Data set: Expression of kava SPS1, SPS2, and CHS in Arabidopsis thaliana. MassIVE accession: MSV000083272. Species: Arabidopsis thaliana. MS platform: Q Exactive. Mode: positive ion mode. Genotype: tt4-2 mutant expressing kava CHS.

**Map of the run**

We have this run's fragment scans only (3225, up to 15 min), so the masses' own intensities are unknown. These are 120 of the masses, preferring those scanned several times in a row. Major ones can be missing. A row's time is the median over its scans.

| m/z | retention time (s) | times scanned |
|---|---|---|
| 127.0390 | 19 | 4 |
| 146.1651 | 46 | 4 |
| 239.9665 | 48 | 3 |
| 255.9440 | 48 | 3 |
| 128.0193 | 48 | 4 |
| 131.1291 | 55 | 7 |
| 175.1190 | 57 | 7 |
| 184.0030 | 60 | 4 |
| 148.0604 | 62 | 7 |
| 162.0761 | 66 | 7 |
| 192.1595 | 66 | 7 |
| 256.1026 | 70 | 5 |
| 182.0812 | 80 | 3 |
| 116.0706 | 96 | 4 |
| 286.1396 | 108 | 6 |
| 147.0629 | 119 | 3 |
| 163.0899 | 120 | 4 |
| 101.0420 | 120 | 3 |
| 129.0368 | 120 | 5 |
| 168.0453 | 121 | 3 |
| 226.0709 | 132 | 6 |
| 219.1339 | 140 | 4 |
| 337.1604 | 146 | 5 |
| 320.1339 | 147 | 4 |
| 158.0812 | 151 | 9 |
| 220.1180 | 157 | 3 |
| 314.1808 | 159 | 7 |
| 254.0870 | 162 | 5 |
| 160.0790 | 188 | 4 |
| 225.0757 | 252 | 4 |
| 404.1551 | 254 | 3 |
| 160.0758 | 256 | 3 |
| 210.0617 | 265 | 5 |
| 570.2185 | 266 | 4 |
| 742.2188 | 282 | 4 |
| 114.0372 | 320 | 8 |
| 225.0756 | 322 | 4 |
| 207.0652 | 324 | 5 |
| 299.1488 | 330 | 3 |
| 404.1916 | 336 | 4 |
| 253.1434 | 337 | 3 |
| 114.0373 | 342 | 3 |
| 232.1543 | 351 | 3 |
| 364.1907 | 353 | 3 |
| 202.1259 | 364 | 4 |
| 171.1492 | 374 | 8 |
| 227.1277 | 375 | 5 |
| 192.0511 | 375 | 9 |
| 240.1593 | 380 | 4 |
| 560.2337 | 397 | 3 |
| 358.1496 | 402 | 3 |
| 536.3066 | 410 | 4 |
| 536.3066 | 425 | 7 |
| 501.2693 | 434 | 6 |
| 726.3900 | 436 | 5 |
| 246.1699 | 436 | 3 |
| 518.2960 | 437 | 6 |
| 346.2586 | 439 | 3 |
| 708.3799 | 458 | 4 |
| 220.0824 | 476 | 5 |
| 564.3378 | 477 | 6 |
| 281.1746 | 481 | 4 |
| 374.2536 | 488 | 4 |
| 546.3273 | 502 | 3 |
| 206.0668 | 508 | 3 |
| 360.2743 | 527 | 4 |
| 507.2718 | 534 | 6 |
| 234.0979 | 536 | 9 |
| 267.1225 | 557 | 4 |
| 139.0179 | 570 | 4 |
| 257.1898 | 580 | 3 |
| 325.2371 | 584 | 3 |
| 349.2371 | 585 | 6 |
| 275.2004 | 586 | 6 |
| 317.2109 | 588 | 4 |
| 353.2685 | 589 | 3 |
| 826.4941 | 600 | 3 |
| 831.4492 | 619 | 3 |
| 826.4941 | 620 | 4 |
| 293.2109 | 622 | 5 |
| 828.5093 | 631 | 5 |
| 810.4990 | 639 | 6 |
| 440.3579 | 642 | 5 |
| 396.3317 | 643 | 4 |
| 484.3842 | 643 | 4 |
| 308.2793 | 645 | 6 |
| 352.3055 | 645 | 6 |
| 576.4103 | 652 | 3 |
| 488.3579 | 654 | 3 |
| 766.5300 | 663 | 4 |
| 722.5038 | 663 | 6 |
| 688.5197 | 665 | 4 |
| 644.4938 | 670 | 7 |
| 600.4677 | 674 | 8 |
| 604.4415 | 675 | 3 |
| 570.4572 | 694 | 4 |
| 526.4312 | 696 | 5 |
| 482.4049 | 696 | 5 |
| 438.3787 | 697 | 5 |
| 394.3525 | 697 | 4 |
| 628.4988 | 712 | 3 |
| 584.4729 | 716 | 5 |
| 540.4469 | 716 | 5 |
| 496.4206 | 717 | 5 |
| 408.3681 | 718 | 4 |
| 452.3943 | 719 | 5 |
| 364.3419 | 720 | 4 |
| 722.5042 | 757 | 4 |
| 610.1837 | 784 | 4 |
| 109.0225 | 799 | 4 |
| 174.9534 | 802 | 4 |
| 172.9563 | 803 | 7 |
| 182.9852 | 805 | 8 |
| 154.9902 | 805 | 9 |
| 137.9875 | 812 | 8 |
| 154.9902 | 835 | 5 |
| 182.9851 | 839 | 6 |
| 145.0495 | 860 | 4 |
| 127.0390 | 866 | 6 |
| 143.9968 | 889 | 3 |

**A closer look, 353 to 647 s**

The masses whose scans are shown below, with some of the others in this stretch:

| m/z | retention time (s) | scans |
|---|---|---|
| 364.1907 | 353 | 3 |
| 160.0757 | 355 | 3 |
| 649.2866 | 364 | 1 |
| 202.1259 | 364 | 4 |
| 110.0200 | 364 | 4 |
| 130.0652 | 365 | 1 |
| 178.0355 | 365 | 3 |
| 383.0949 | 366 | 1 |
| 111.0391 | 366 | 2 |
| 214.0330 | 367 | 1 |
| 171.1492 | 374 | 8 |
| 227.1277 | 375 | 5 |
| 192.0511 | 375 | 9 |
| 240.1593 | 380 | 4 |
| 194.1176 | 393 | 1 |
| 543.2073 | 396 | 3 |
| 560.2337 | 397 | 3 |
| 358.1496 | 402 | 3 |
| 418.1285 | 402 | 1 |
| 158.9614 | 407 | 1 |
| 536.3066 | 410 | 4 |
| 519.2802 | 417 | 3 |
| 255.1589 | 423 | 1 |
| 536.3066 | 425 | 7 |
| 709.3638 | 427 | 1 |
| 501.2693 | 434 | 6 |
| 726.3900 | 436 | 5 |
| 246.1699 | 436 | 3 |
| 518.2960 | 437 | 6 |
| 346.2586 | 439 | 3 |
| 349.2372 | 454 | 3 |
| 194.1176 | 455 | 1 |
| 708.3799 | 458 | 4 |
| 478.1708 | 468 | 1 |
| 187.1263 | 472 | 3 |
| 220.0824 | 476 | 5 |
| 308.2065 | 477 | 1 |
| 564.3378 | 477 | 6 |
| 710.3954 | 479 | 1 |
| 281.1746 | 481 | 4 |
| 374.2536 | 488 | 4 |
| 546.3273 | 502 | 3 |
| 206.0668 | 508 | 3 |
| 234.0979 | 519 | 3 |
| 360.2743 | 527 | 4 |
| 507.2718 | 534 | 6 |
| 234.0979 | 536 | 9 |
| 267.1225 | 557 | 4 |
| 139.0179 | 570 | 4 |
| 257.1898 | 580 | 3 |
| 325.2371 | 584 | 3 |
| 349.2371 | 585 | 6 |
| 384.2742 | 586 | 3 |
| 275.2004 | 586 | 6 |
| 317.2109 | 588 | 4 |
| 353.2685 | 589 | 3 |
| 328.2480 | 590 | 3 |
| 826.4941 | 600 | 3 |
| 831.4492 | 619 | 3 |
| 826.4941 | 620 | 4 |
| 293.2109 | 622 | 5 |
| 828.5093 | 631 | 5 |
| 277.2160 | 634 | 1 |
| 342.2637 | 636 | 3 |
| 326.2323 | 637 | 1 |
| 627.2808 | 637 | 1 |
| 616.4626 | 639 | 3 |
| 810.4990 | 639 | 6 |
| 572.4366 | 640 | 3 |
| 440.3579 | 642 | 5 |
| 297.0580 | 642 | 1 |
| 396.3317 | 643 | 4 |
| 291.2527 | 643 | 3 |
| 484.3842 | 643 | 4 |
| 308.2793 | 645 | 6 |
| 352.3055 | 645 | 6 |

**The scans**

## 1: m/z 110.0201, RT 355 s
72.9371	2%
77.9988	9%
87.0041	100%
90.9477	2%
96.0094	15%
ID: Likely inorganic or metal-containing ion.

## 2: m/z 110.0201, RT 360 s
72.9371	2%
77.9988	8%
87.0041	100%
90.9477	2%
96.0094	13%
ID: Likely inorganic or metal-containing ion.

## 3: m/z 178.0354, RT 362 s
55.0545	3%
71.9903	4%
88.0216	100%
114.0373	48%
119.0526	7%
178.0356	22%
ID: [M+H]+ of C6H11NOS2, probably sulforaphane, C[S+]([O-])CCCCN=C=S. Likely class: Sulfoxides.
Structure candidates for C6H11NOS2 [M+H]+, most likely first:
sulforaphane, C[S+]([O-])CCCCN=C=S: 88%
1-isothiocyanato-3-methylsulfinylbutane, CC(CCN=C=S)S(C)=O: 4%
something else: 8%
Annotated peaks:
178.0356 = C6H12NOS2+ precursor
119.0526 = C5H11OS+ (piece *CCCC[S+](C)[O-])
114.0373 = C5H8NS+ (piece *CCCCN=C=S)
88.0216 = C3H6NS+ (loss of C3H6OS)
71.9903 = C2H2NS+

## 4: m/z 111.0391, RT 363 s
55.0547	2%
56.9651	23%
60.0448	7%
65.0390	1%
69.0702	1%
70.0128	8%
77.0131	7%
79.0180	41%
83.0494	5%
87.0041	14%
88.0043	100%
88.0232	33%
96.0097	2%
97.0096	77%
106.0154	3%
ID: Fragments with one fitting formula: 60.0448 C2H6NO+. Formula: undetermined. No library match.

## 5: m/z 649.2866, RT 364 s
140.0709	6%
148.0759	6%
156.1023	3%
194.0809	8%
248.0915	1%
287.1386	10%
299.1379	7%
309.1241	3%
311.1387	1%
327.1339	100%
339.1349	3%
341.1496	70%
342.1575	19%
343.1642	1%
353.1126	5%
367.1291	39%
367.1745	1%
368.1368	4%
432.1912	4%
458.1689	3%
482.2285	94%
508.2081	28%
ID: Fragments with one fitting formula: 140.0709 C7H10NO2+. Ranked ion formulas (unconfirmed): C34H41N4O9+ 0.08. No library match.

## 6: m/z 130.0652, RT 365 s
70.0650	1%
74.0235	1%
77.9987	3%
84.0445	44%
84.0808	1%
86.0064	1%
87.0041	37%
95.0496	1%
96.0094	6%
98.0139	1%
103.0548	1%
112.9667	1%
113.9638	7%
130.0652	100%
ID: Ion formula probably C9H8N+.

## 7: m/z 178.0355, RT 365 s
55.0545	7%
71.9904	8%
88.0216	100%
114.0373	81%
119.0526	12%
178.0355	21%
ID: [M+H]+ of C6H11NOS2, probably sulforaphane, C[S+]([O-])CCCCN=C=S. Likely class: Sulfoxides.
Structure candidates for C6H11NOS2 [M+H]+, most likely first:
sulforaphane, C[S+]([O-])CCCCN=C=S: 88%
1-isothiocyanato-3-methylsulfinylbutane, CC(CCN=C=S)S(C)=O: 4%
something else: 8%
Annotated peaks:
178.0355 = C6H12NOS2+ precursor
119.0526 = C5H11OS+ (piece *CCCC[S+](C)[O-])
114.0373 = C5H8NS+ (piece *CCCCN=C=S)
88.0216 = C3H6NS+ (loss of C3H6OS)
71.9904 = C2H2NS+
55.0545 = C4H7+

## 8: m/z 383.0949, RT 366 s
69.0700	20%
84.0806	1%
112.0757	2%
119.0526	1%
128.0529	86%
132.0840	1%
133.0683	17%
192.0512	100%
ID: The ion at 192.0512 would be the monomer if this is a proton-bound dimer. Fragments with one fitting formula: 69.0700 C5H9+. Formula: undetermined. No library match.

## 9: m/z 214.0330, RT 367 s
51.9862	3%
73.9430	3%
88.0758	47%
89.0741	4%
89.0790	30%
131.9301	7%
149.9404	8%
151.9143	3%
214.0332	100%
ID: [M+Na]+ of C7H13NOS2, probably 1-isothiocyanato-5-(methylsulfinyl)pentane, C[S+]([O-])CCCCCN=C=S. Another ion of the same compound would help confirm this.
Annotated peaks:
214.0332 = C7H13NNaOS2+ precursor
88.0758 = C4H10NO+

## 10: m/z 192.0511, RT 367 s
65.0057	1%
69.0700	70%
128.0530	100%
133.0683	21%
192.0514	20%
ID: [M+H]+ of C7H13NOS2, probably 1-isothiocyanato-5-(methylsulfinyl)pentane, C[S+]([O-])CCCCCN=C=S. Likely class: Sulfoxides.
Structure candidates for C7H13NOS2 [M+H]+, most likely first:
1-isothiocyanato-5-(methylsulfinyl)pentane, C[S+]([O-])CCCCCN=C=S: 78%
something else: 22%
Annotated peaks:
192.0514 = C7H14NOS2+ precursor
133.0683 = C6H13OS+ (piece *CCCCC[S+](C)[O-])
128.0530 = C6H10NS+ (piece *CCCCCN=C=S)
69.0700 = C5H9+

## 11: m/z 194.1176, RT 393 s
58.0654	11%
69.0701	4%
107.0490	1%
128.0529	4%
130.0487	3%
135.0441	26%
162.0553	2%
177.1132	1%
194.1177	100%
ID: Tentatively (4-carboxyphenyl)methyl-trimethylazanium, C[N+](C)(C)Cc1ccc(C(=O)O)cc1 or a related isomer (C11H16NO2, [M]+).
Structure candidates for C11H16NO2 [M]+, most likely first:
(4-carboxyphenyl)methyl-trimethylazanium, C[N+](C)(C)Cc1ccc(C(=O)O)cc1: 34%
(3-carboxyphenyl)methyl-trimethylazanium, C[N+](C)(C)Cc1cccc(C(=O)O)c1: 6%
something else: 60%
Annotated peaks:
194.1177 = C11H16NO2+ precursor
135.0441 = C8H7O2+ (loss of C3H9N)
69.0701 = C5H9+
58.0654 = C3H8N+

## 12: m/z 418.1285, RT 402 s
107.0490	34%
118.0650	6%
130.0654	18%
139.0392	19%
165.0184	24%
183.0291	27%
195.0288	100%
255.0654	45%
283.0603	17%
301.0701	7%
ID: Ranked ion formulas (unconfirmed): C24H20NO6+ 0.89. The first would be C24H19NO6 as [M+H]+. Assuming C24H20NO6+: fragment formulas: 301.0701 C16H13O6+, 283.0603 C16H11O5+, 255.0654 C15H11O4+, 195.0288 C9H7O5+, 183.0291 C8H7O5+, 165.0184 C8H5O4+, 139.0392 C7H7O3+, 130.0654 C9H8N+, 118.0650 C8H8N+, 107.0490 C7H7O+. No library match.

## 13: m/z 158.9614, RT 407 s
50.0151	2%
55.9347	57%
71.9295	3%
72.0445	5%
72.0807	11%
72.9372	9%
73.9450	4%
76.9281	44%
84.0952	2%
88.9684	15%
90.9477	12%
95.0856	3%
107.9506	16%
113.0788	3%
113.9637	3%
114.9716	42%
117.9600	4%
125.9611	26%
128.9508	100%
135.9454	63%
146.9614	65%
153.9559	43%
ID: Likely salt cluster ion.

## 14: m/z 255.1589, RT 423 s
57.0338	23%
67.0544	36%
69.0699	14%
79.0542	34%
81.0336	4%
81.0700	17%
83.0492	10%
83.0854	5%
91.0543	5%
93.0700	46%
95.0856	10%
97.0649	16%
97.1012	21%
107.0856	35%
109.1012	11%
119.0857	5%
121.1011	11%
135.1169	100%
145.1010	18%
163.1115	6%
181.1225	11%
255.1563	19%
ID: Ion C14H23O4+, likely [M+H]+ of C14H22O4; structure open.
Annotated peaks:
255.1563 = C14H23O4+ precursor
181.1225 = C11H17O2+ (loss of C3H6O2)
163.1115 = C11H15O+ (loss of C3H8O3)
145.1010 = C11H13+
135.1169 = C10H15+
121.1011 = C9H13+
119.0857 = C9H11+
109.1012 = C8H13+
107.0856 = C8H11+
97.1012 = C7H13+
97.0649 = C6H9O+
95.0856 = C7H11+
93.0700 = C7H9+
91.0543 = C7H7+
83.0854 = C6H11+
83.0492 = C5H7O+
81.0700 = C6H9+
79.0542 = C6H7+
69.0699 = C5H9+
67.0544 = C5H7+
57.0338 = C3H5O+

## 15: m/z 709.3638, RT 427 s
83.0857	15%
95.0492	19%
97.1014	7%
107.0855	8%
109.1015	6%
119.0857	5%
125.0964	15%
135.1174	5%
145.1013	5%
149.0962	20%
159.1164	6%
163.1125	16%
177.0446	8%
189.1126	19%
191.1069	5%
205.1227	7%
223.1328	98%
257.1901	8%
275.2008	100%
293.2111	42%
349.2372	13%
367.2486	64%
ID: Ion formula probably C33H57O16+. Another ion of the same compound would help confirm this.
Annotated peaks:
367.2486 = C21H35O5+
349.2372 = C21H33O4+
293.2111 = C18H29O3+
275.2008 = C18H27O2+
257.1901 = C18H25O+
223.1328 = C13H19O3+
205.1227 = C13H17O2+
191.1069 = C12H15O2+
189.1126 = C9H17O4+
163.1125 = C11H15O+
159.1164 = C12H15+
149.0962 = C10H13O+
145.1013 = C11H13+
135.1174 = C10H15+
125.0964 = C8H13O+
119.0857 = C9H11+
109.1015 = C8H13+
107.0855 = C8H11+
97.1014 = C7H13+
95.0492 = C6H7O+
83.0857 = C6H11+

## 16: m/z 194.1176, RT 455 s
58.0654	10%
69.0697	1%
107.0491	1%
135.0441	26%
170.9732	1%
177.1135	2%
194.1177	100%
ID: Tentatively (4-carboxyphenyl)methyl-trimethylazanium, C[N+](C)(C)Cc1ccc(C(=O)O)cc1 or a related isomer (C11H16NO2, [M]+).
Structure candidates for C11H16NO2 [M]+, most likely first:
(4-carboxyphenyl)methyl-trimethylazanium, C[N+](C)(C)Cc1ccc(C(=O)O)cc1: 35%
(3-carboxyphenyl)methyl-trimethylazanium, C[N+](C)(C)Cc1cccc(C(=O)O)c1: 6%
something else: 59%
Annotated peaks:
194.1177 = C11H16NO2+ precursor
135.0441 = C8H7O2+ (loss of C3H9N)
107.0491 = C7H7O+ (loss of C4H9NO)
58.0654 = C3H8N+

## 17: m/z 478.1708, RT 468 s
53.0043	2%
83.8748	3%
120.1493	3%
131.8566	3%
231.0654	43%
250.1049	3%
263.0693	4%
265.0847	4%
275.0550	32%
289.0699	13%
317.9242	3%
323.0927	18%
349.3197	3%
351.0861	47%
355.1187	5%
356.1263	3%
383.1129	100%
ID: Ion C23H28NO10+, likely [M+NH4]+ of C23H24O10; structure open.
Structure candidates for C23H24O10 [M+NH4]+, most likely first:
C=C(C=O)C1Cc2oc(cc2C(=O)OC)C2OC2(C)CC2OC(=O)C3(OC23)C(OC(C)=O)C1: 11%
something else: 89%
Annotated peaks:
383.1129 = C21H19O7+
355.1187 = C20H19O6+
351.0861 = C20H15O6+
289.0699 = C15H13O6+
275.0550 = C14H11O6+
231.0654 = C13H11O4+

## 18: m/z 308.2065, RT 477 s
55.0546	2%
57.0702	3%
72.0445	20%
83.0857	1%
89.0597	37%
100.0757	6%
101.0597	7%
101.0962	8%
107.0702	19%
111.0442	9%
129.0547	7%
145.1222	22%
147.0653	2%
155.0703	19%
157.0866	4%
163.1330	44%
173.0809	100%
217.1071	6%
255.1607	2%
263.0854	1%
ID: Ion formula C14H30NO6+; adduct and structure open.
Annotated peaks:
163.1330 = C8H19O3+
155.0703 = C8H11O3+
145.1222 = C8H17O2+
129.0547 = C6H9O3+
111.0442 = C6H7O2+
107.0702 = C4H11O3+
101.0962 = C6H13O+
101.0597 = C5H9O2+
89.0597 = C4H9O2+

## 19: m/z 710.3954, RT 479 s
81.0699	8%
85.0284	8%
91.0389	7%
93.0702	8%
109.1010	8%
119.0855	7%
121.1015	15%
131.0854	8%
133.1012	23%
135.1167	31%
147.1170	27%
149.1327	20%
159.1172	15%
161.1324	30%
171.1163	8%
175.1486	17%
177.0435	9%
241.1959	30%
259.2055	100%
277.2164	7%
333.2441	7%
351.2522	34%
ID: Ion C33H60NO15+, likely [M+NH4]+ of C33H56O15; structure open.
Annotated peaks:
351.2522 = C21H35O4+
277.2164 = C18H29O2+
259.2055 = C18H27O+
241.1959 = C18H25+
175.1486 = C13H19+
171.1163 = C13H15+
161.1324 = C12H17+
159.1172 = C12H15+
149.1327 = C11H17+
147.1170 = C11H15+
135.1167 = C10H15+
133.1012 = C10H13+
131.0854 = C10H11+
121.1015 = C9H13+
119.0855 = C9H11+
109.1010 = C8H13+
93.0702 = C7H9+
91.0389 = C3H7O3+
85.0284 = C4H5O2+
81.0699 = C6H9+

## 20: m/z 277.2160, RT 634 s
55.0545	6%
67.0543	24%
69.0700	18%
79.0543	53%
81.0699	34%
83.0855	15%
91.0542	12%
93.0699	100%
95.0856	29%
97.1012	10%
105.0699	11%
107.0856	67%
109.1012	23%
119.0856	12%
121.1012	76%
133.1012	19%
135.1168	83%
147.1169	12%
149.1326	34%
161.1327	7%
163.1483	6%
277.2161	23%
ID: Ion formula C18H29O2+; adduct and structure open.
Annotated peaks:
277.2161 = C18H29O2+ precursor
163.1483 = C12H19+
161.1327 = C12H17+
149.1326 = C11H17+
147.1169 = C11H15+
135.1168 = C10H15+
133.1012 = C10H13+
121.1012 = C9H13+
119.0856 = C9H11+
109.1012 = C8H13+
107.0856 = C8H11+
105.0699 = C8H9+
97.1012 = C7H13+
95.0856 = C7H11+
93.0699 = C7H9+
91.0542 = C7H7+
83.0855 = C6H11+
81.0699 = C6H9+
79.0543 = C6H7+
69.0700 = C5H9+
67.0543 = C5H7+
55.0545 = C4H7+

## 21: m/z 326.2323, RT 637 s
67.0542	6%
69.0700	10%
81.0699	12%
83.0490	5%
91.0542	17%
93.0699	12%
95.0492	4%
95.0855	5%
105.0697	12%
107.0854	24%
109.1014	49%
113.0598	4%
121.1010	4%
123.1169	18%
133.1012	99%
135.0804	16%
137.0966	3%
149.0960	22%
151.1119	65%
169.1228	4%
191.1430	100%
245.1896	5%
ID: Ion formula C18H32NO4+; adduct and structure open.
Annotated peaks:
245.1896 = C17H25O+
191.1430 = C13H19O+
169.1228 = C10H17O2+
151.1119 = C10H15O+
149.0960 = C10H13O+
135.0804 = C9H11O+
133.1012 = C10H13+
123.1169 = C9H15+
121.1010 = C9H13+
113.0598 = C6H9O2+
109.1014 = C8H13+
107.0854 = C8H11+
105.0697 = C8H9+
95.0855 = C7H11+
95.0492 = C6H7O+
93.0699 = C7H9+
91.0542 = C7H7+
83.0490 = C5H7O+
81.0699 = C6H9+
69.0700 = C5H9+
67.0542 = C5H7+

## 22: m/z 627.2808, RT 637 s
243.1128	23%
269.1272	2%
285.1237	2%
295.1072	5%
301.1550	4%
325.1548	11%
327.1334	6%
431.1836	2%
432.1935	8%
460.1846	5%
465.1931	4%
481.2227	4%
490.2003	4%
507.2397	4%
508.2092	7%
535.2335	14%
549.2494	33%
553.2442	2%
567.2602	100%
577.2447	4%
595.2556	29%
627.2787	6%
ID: Ion C35H39N4O7+, likely [M+H]+ of C35H38N4O7; structure open. Likely class: Tetrapyrroles and derivatives.
Structure candidates for C35H38N4O7 [M+H]+, most likely first:
C=CC1=C(C)C(=CC2=NC(=C3c4[nH]c(Cc5[nH]c(C=O)c(C)c5CC)c(C)c4C(=O)C3C(=O)OC)C(CCC(=O)O)C2C)NC1=O: 15%
CCC1c2cc3[nH]c4c(c3C)C(=O)C(O)(C(=O)OC)c4c3nc(cc4[nH]c(cc(n2)C1C)c(C(C)=O)c4C)C(C)C3CCC(=O)O: 3%
something else: 82%
Annotated peaks:
627.2787 = C35H39N4O7+ precursor
595.2556 = C34H35N4O6+ (loss of CH4O)
577.2447 = C34H33N4O5+
567.2602 = C33H35N4O5+ (loss of C2H4O2)
549.2494 = C33H33N4O4+ (loss of C2H6O3)
535.2335 = C32H31N4O4+ (loss of C3H8O3)
508.2092 = C27H30N3O7+
507.2397 = C31H31N4O3+
465.1931 = C28H25N4O3+
327.1334 = C18H19N2O4+
325.1548 = C19H21N2O3+
295.1072 = C17H15N2O3+
243.1128 = C14H15N2O2+

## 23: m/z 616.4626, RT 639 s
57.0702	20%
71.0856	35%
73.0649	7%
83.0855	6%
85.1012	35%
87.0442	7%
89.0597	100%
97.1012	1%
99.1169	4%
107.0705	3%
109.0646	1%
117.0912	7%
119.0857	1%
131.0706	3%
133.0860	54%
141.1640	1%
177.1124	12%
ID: Ion C30H66NO11+, likely [M+NH4]+ of C30H62O11; structure open. Likely class: Organooxygen compounds.
Structure candidates for C30H62O11 [M+NH4]+, most likely first:
CCCCCCCCCCOCCOCCOCCOCCOCCOCCOCCOCCOCCOCCO: 46%
something else: 54%
Annotated peaks:
177.1124 = C8H17O4+
133.0860 = C6H13O3+
117.0912 = C6H13O2+
99.1169 = C7H15+
89.0597 = C4H9O2+
87.0442 = C4H7O2+
85.1012 = C6H13+
83.0855 = C6H11+
73.0649 = C4H9O+
71.0856 = C5H11+
57.0702 = C4H9+

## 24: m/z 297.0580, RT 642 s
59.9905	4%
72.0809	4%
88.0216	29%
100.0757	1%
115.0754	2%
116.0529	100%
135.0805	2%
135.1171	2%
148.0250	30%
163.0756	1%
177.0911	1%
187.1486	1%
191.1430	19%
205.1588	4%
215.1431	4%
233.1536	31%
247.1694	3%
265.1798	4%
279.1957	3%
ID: Formula C10H20N2S4, ion [M+H]+. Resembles Disulfiram (CCN(CC)C(=S)SSC(=S)N(CC)CC) but not peak for peak; possibly an isomer. Belongs to Organic nitrogen compounds > Organonitrogen compounds.

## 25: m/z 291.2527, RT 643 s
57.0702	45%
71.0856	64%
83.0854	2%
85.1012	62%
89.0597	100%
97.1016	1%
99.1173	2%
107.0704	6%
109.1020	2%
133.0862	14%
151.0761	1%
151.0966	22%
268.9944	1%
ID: Tentatively 2-[2-(2-decoxyethoxy)ethoxy]ethanol, CCCCCCCCCCOCCOCCOCCO or a related isomer (C16H34O4, [M+H]+). Likely class: Organooxygen compounds.
Annotated peaks:
151.0966 = C6H15O4+
107.0704 = C4H11O3+
85.1012 = C6H13+
71.0856 = C5H11+
57.0702 = C4H9+

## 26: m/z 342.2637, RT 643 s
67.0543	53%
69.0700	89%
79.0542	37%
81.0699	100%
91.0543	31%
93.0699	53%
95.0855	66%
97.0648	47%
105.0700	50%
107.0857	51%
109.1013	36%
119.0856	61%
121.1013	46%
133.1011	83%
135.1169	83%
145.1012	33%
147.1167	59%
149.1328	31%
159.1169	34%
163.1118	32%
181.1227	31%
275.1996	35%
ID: Ion formula C19H36NO4+; adduct and structure open.
Annotated peaks:
181.1227 = C11H17O2+
163.1118 = C11H15O+
159.1169 = C12H15+
149.1328 = C11H17+
147.1167 = C11H15+
145.1012 = C11H13+
135.1169 = C10H15+
133.1011 = C10H13+
121.1013 = C9H13+
119.0856 = C9H11+
109.1013 = C8H13+
107.0857 = C8H11+
105.0700 = C8H9+
97.0648 = C6H9O+
95.0855 = C7H11+
93.0699 = C7H9+
91.0543 = C7H7+
81.0699 = C6H9+
79.0542 = C6H7+
69.0700 = C5H9+
67.0543 = C5H7+

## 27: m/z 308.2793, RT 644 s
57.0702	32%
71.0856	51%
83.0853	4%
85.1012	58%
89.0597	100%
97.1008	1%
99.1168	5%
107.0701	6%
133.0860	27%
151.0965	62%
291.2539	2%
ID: Comes out with scan 25, and the two masses fit one molecule, C16H34O4, as [M+H]+ there and [M+NH4]+ here. So this ion is probably C16H38NO4+.
Structure candidates for C16H34O4 [M+NH4]+, most likely first:
2-[2-(2-decoxyethoxy)ethoxy]ethanol, CCCCCCCCCCOCCOCCOCCO: 49%
2-[2-[2-(8-methylnonoxy)ethoxy]ethoxy]ethanol, CC(C)CCCCCCCOCCOCCOCCO: 14%
2-[2-[2-(3-methylnonoxy)ethoxy]ethoxy]ethanol, CCCCCCC(C)CCOCCOCCOCCO: 6%
2-[2-[2-(7-methylnonoxy)ethoxy]ethoxy]ethanol, CCC(C)CCCCCCOCCOCCOCCO: 4%
something else: 27%
Annotated peaks:
151.0965 = C6H15O4+
107.0701 = C4H11O3+
99.1168 = C7H15+
85.1012 = C6H13+
71.0856 = C5H11+
57.0702 = C4H9+

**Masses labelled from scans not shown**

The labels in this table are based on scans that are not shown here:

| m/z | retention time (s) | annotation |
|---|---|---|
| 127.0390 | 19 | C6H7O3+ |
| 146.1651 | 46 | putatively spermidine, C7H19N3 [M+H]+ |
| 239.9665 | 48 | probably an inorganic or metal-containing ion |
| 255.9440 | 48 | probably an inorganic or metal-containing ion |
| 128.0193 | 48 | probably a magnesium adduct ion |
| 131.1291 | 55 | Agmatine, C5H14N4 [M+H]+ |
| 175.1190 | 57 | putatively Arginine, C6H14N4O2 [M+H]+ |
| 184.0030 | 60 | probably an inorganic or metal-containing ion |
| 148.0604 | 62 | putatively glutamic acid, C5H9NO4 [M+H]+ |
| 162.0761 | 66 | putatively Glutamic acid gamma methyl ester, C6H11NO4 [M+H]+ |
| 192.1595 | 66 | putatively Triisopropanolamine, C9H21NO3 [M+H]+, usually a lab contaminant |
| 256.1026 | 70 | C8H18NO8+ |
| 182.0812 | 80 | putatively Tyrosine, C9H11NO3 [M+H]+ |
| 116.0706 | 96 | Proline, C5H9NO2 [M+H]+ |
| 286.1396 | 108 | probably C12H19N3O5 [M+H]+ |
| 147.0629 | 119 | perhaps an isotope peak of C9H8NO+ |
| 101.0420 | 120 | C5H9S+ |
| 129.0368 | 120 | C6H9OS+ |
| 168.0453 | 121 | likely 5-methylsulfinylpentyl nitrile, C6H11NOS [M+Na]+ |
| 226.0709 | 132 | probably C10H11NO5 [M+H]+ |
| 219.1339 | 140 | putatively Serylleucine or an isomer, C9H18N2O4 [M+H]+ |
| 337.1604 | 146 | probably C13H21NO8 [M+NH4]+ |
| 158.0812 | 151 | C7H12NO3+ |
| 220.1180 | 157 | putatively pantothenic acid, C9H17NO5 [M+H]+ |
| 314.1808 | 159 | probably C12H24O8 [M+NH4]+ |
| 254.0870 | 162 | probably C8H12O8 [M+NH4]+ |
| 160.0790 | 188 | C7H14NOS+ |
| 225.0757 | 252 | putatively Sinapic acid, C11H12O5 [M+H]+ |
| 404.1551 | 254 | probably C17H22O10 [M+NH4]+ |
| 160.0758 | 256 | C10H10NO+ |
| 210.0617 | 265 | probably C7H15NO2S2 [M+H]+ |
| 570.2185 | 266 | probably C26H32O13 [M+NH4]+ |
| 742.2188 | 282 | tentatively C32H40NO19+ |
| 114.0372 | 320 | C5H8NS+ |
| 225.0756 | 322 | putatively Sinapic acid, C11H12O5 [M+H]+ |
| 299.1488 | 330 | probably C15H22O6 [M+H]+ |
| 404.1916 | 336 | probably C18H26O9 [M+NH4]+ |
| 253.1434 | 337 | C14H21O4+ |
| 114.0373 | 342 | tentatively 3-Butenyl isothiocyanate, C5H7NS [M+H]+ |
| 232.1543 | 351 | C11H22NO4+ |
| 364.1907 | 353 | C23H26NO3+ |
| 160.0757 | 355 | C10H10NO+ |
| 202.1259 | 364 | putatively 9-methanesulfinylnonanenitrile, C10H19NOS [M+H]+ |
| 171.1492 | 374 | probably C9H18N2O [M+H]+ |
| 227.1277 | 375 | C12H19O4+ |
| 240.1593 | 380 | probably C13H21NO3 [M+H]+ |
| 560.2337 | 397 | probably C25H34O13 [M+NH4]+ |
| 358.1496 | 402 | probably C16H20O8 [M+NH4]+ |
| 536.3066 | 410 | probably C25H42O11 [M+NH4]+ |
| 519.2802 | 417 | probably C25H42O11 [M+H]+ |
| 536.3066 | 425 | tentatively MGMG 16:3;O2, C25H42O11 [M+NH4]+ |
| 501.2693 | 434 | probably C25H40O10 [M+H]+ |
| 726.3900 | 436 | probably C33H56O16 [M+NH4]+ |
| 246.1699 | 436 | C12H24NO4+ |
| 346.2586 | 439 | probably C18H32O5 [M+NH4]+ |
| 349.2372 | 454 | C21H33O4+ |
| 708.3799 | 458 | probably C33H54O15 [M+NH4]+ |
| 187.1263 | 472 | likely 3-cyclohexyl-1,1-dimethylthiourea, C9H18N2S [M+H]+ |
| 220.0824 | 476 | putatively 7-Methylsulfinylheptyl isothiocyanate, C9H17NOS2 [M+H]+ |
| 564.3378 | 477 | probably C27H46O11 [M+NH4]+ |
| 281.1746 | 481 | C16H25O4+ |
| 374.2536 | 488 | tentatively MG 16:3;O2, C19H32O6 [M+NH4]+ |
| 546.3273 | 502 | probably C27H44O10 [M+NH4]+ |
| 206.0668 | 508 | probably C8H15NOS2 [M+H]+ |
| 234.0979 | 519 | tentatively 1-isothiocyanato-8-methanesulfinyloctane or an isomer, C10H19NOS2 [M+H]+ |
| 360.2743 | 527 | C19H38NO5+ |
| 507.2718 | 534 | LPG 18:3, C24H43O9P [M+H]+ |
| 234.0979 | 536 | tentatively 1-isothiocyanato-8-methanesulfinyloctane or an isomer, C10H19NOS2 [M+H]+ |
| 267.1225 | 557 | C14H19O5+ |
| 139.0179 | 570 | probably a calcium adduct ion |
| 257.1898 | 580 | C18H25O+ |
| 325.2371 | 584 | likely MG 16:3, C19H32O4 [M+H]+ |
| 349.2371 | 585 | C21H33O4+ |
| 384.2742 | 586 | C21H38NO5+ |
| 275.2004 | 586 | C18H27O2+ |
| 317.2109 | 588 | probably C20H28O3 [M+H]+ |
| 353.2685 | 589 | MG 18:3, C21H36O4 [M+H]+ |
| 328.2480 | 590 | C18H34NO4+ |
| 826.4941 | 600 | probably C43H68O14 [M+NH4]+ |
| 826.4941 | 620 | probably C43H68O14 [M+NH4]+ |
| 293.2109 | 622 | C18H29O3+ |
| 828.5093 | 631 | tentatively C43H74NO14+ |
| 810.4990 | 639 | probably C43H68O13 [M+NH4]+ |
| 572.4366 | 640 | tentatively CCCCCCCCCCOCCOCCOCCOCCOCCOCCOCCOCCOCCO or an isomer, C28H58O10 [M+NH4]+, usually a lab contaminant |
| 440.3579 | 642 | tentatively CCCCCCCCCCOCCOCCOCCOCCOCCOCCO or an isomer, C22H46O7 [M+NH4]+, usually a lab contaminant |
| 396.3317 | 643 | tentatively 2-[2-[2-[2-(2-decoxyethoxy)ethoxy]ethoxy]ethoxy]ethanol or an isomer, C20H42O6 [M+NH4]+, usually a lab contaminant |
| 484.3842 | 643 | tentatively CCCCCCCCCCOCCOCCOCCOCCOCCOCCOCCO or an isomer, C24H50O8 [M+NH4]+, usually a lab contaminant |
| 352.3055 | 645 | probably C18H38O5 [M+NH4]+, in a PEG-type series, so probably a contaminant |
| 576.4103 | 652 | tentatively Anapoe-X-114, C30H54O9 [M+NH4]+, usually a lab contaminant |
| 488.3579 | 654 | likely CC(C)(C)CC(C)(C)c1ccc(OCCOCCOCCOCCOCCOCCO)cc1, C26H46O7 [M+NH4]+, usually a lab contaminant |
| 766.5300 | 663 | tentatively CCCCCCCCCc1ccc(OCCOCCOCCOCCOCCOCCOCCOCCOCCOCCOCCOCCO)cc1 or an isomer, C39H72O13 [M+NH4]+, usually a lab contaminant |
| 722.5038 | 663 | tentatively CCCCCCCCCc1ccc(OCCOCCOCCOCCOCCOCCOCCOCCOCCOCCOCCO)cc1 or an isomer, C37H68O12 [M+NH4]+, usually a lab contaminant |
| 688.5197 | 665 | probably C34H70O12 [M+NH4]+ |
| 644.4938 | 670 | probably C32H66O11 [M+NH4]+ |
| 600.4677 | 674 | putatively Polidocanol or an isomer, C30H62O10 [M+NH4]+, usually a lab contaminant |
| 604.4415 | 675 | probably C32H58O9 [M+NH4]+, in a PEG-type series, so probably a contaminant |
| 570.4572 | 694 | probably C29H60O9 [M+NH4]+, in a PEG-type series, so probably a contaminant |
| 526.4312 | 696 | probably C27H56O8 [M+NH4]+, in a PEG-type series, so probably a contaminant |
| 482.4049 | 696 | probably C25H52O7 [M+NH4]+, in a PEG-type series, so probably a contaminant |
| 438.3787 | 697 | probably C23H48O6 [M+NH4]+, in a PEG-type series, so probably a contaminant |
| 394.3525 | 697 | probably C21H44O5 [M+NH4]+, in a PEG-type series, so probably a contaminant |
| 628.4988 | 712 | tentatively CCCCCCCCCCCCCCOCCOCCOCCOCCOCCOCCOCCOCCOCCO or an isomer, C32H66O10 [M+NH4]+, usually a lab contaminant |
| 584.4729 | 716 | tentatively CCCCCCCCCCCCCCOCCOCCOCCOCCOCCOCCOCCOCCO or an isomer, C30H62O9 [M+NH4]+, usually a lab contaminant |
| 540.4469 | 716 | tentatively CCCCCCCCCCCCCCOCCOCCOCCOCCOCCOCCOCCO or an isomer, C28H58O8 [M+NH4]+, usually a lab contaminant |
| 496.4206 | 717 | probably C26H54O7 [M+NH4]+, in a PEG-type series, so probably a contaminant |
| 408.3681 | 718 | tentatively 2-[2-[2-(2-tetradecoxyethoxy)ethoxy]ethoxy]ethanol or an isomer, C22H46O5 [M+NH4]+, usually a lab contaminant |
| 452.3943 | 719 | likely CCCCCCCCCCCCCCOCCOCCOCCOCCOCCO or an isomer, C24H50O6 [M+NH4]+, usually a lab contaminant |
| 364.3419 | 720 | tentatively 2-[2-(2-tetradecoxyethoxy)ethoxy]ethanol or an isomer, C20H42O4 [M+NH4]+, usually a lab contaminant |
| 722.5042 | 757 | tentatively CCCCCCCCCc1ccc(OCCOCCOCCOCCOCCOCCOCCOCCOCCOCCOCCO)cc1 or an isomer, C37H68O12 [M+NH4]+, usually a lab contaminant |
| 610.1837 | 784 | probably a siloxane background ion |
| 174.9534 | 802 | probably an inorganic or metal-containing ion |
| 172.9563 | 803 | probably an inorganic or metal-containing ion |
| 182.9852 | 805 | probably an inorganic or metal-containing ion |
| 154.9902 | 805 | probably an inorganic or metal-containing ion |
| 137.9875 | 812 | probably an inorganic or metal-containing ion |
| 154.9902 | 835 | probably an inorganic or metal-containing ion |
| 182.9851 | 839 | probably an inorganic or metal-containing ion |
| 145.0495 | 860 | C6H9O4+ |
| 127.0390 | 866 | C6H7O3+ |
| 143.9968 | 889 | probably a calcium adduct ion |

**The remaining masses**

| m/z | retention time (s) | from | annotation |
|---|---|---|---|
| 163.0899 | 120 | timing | probably [M+NH4]+ of the molecule that gives 168.0453 (likely 5-methylsulfinylpentyl nitrile) |
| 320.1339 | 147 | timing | probably [M+H]+ of the molecule that gives 337.1604 (C13H21NO8) |
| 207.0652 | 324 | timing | probably [M+H-H2O]+ of the molecule that gives 225.0756 (putatively Sinapic acid) |
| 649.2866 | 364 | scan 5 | unknown |
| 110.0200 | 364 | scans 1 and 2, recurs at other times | probably an inorganic or metal-containing ion (perhaps background, or a peak's tail) |
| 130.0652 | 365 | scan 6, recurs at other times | tentatively C9H8N+ (perhaps background, or a peak's tail) |
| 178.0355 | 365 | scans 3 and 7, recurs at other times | likely sulforaphane, C6H11NOS2 [M+H]+ (perhaps background, or a peak's tail) |
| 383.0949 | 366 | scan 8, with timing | probably [2M+H]+ of the molecule that gives 214.0330 (likely 1-isothiocyanato-5-(methylsulfinyl)pentane) |
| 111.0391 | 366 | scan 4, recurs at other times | unknown (perhaps background, or a peak's tail) |
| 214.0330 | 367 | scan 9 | likely 1-isothiocyanato-5-(methylsulfinyl)pentane, C7H13NOS2 [M+Na]+ |
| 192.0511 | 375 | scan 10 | likely 1-isothiocyanato-5-(methylsulfinyl)pentane, C7H13NOS2 [M+H]+ |
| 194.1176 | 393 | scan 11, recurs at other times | tentatively (4-carboxyphenyl)methyl-trimethylazanium or an isomer, C11H16NO2 [M]+, usually a lab contaminant (perhaps background, or a peak's tail) |
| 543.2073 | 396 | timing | probably [M+H]+ of the molecule that gives 560.2337 (C25H34O13) |
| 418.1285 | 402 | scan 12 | unknown |
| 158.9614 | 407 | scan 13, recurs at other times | probably a salt cluster ion (perhaps background, or a peak's tail) |
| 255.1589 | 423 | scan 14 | probably C14H22O4 [M+H]+ |
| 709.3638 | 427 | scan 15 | tentatively C33H57O16+ |
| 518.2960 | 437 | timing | probably [M+NH4]+ of the molecule that gives 501.2693 (C25H40O10) |
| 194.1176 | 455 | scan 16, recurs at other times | tentatively (4-carboxyphenyl)methyl-trimethylazanium or an isomer, C11H16NO2 [M]+, usually a lab contaminant (perhaps background, or a peak's tail) |
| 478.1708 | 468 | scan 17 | probably C23H24O10 [M+NH4]+ |
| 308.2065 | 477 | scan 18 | C14H30NO6+ |
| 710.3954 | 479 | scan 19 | probably C33H56O15 [M+NH4]+ |
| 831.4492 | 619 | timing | probably [M+Na]+ of the molecule that gives 826.4941 (C43H68O14) |
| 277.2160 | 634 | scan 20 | C18H29O2+ |
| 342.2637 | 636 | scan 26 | C19H36NO4+ |
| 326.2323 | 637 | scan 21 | C18H32NO4+ |
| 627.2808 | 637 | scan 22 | probably C35H38N4O7 [M+H]+ |
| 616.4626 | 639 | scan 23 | probably C30H62O11 [M+NH4]+, in a PEG-type series, so probably a contaminant |
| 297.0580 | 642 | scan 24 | tentatively Disulfiram or an isomer, C10H20N2S4 [M+H]+ |
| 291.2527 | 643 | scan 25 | tentatively 2-[2-(2-decoxyethoxy)ethoxy]ethanol or an isomer, C16H34O4 [M+H]+, usually a lab contaminant |
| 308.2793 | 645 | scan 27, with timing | probably [M+NH4]+ of the molecule that gives 291.2527 (tentatively 2-[2-(2-decoxyethoxy)ethoxy]ethanol or an isomer), usually a lab contaminant |
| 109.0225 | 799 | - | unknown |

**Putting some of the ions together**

- At 121 s, 2 masses probably come from one molecule, likely 5-methylsulfinylpentyl nitrile (C6H11NOS): 168.0453 [M+Na]+ and 163.0899 [M+NH4]+.
- At 146 s, 2 masses probably come from one molecule, C13H21NO8: 337.1604 [M+NH4]+ and 320.1339 [M+H]+.
- At 322 s, 2 masses probably come from one molecule, putatively Sinapic acid (C11H12O5): 225.0756 [M+H]+ and 207.0652 [M+H-H2O]+.
- At 367 s, 2 masses probably come from one molecule, likely 1-isothiocyanato-5-(methylsulfinyl)pentane (C7H13NOS2): 214.0330 [M+Na]+ and 383.0949 [2M+H]+.
- At 397 s, 2 masses probably come from one molecule, C25H34O13: 560.2337 [M+NH4]+ and 543.2073 [M+H]+.
- At 434 s, 2 masses probably come from one molecule, C25H40O10: 501.2693 [M+H]+ and 518.2960 [M+NH4]+.
- At 620 s, 2 masses probably come from one molecule, C43H68O14: 826.4941 [M+NH4]+ and 831.4492 [M+Na]+.
- At 643 s, 2 masses probably come from one molecule, tentatively 2-[2-(2-decoxyethoxy)ethoxy]ethanol or an isomer (C16H34O4), usually a lab contaminant: 291.2527 [M+H]+ and 308.2793 [M+NH4]+.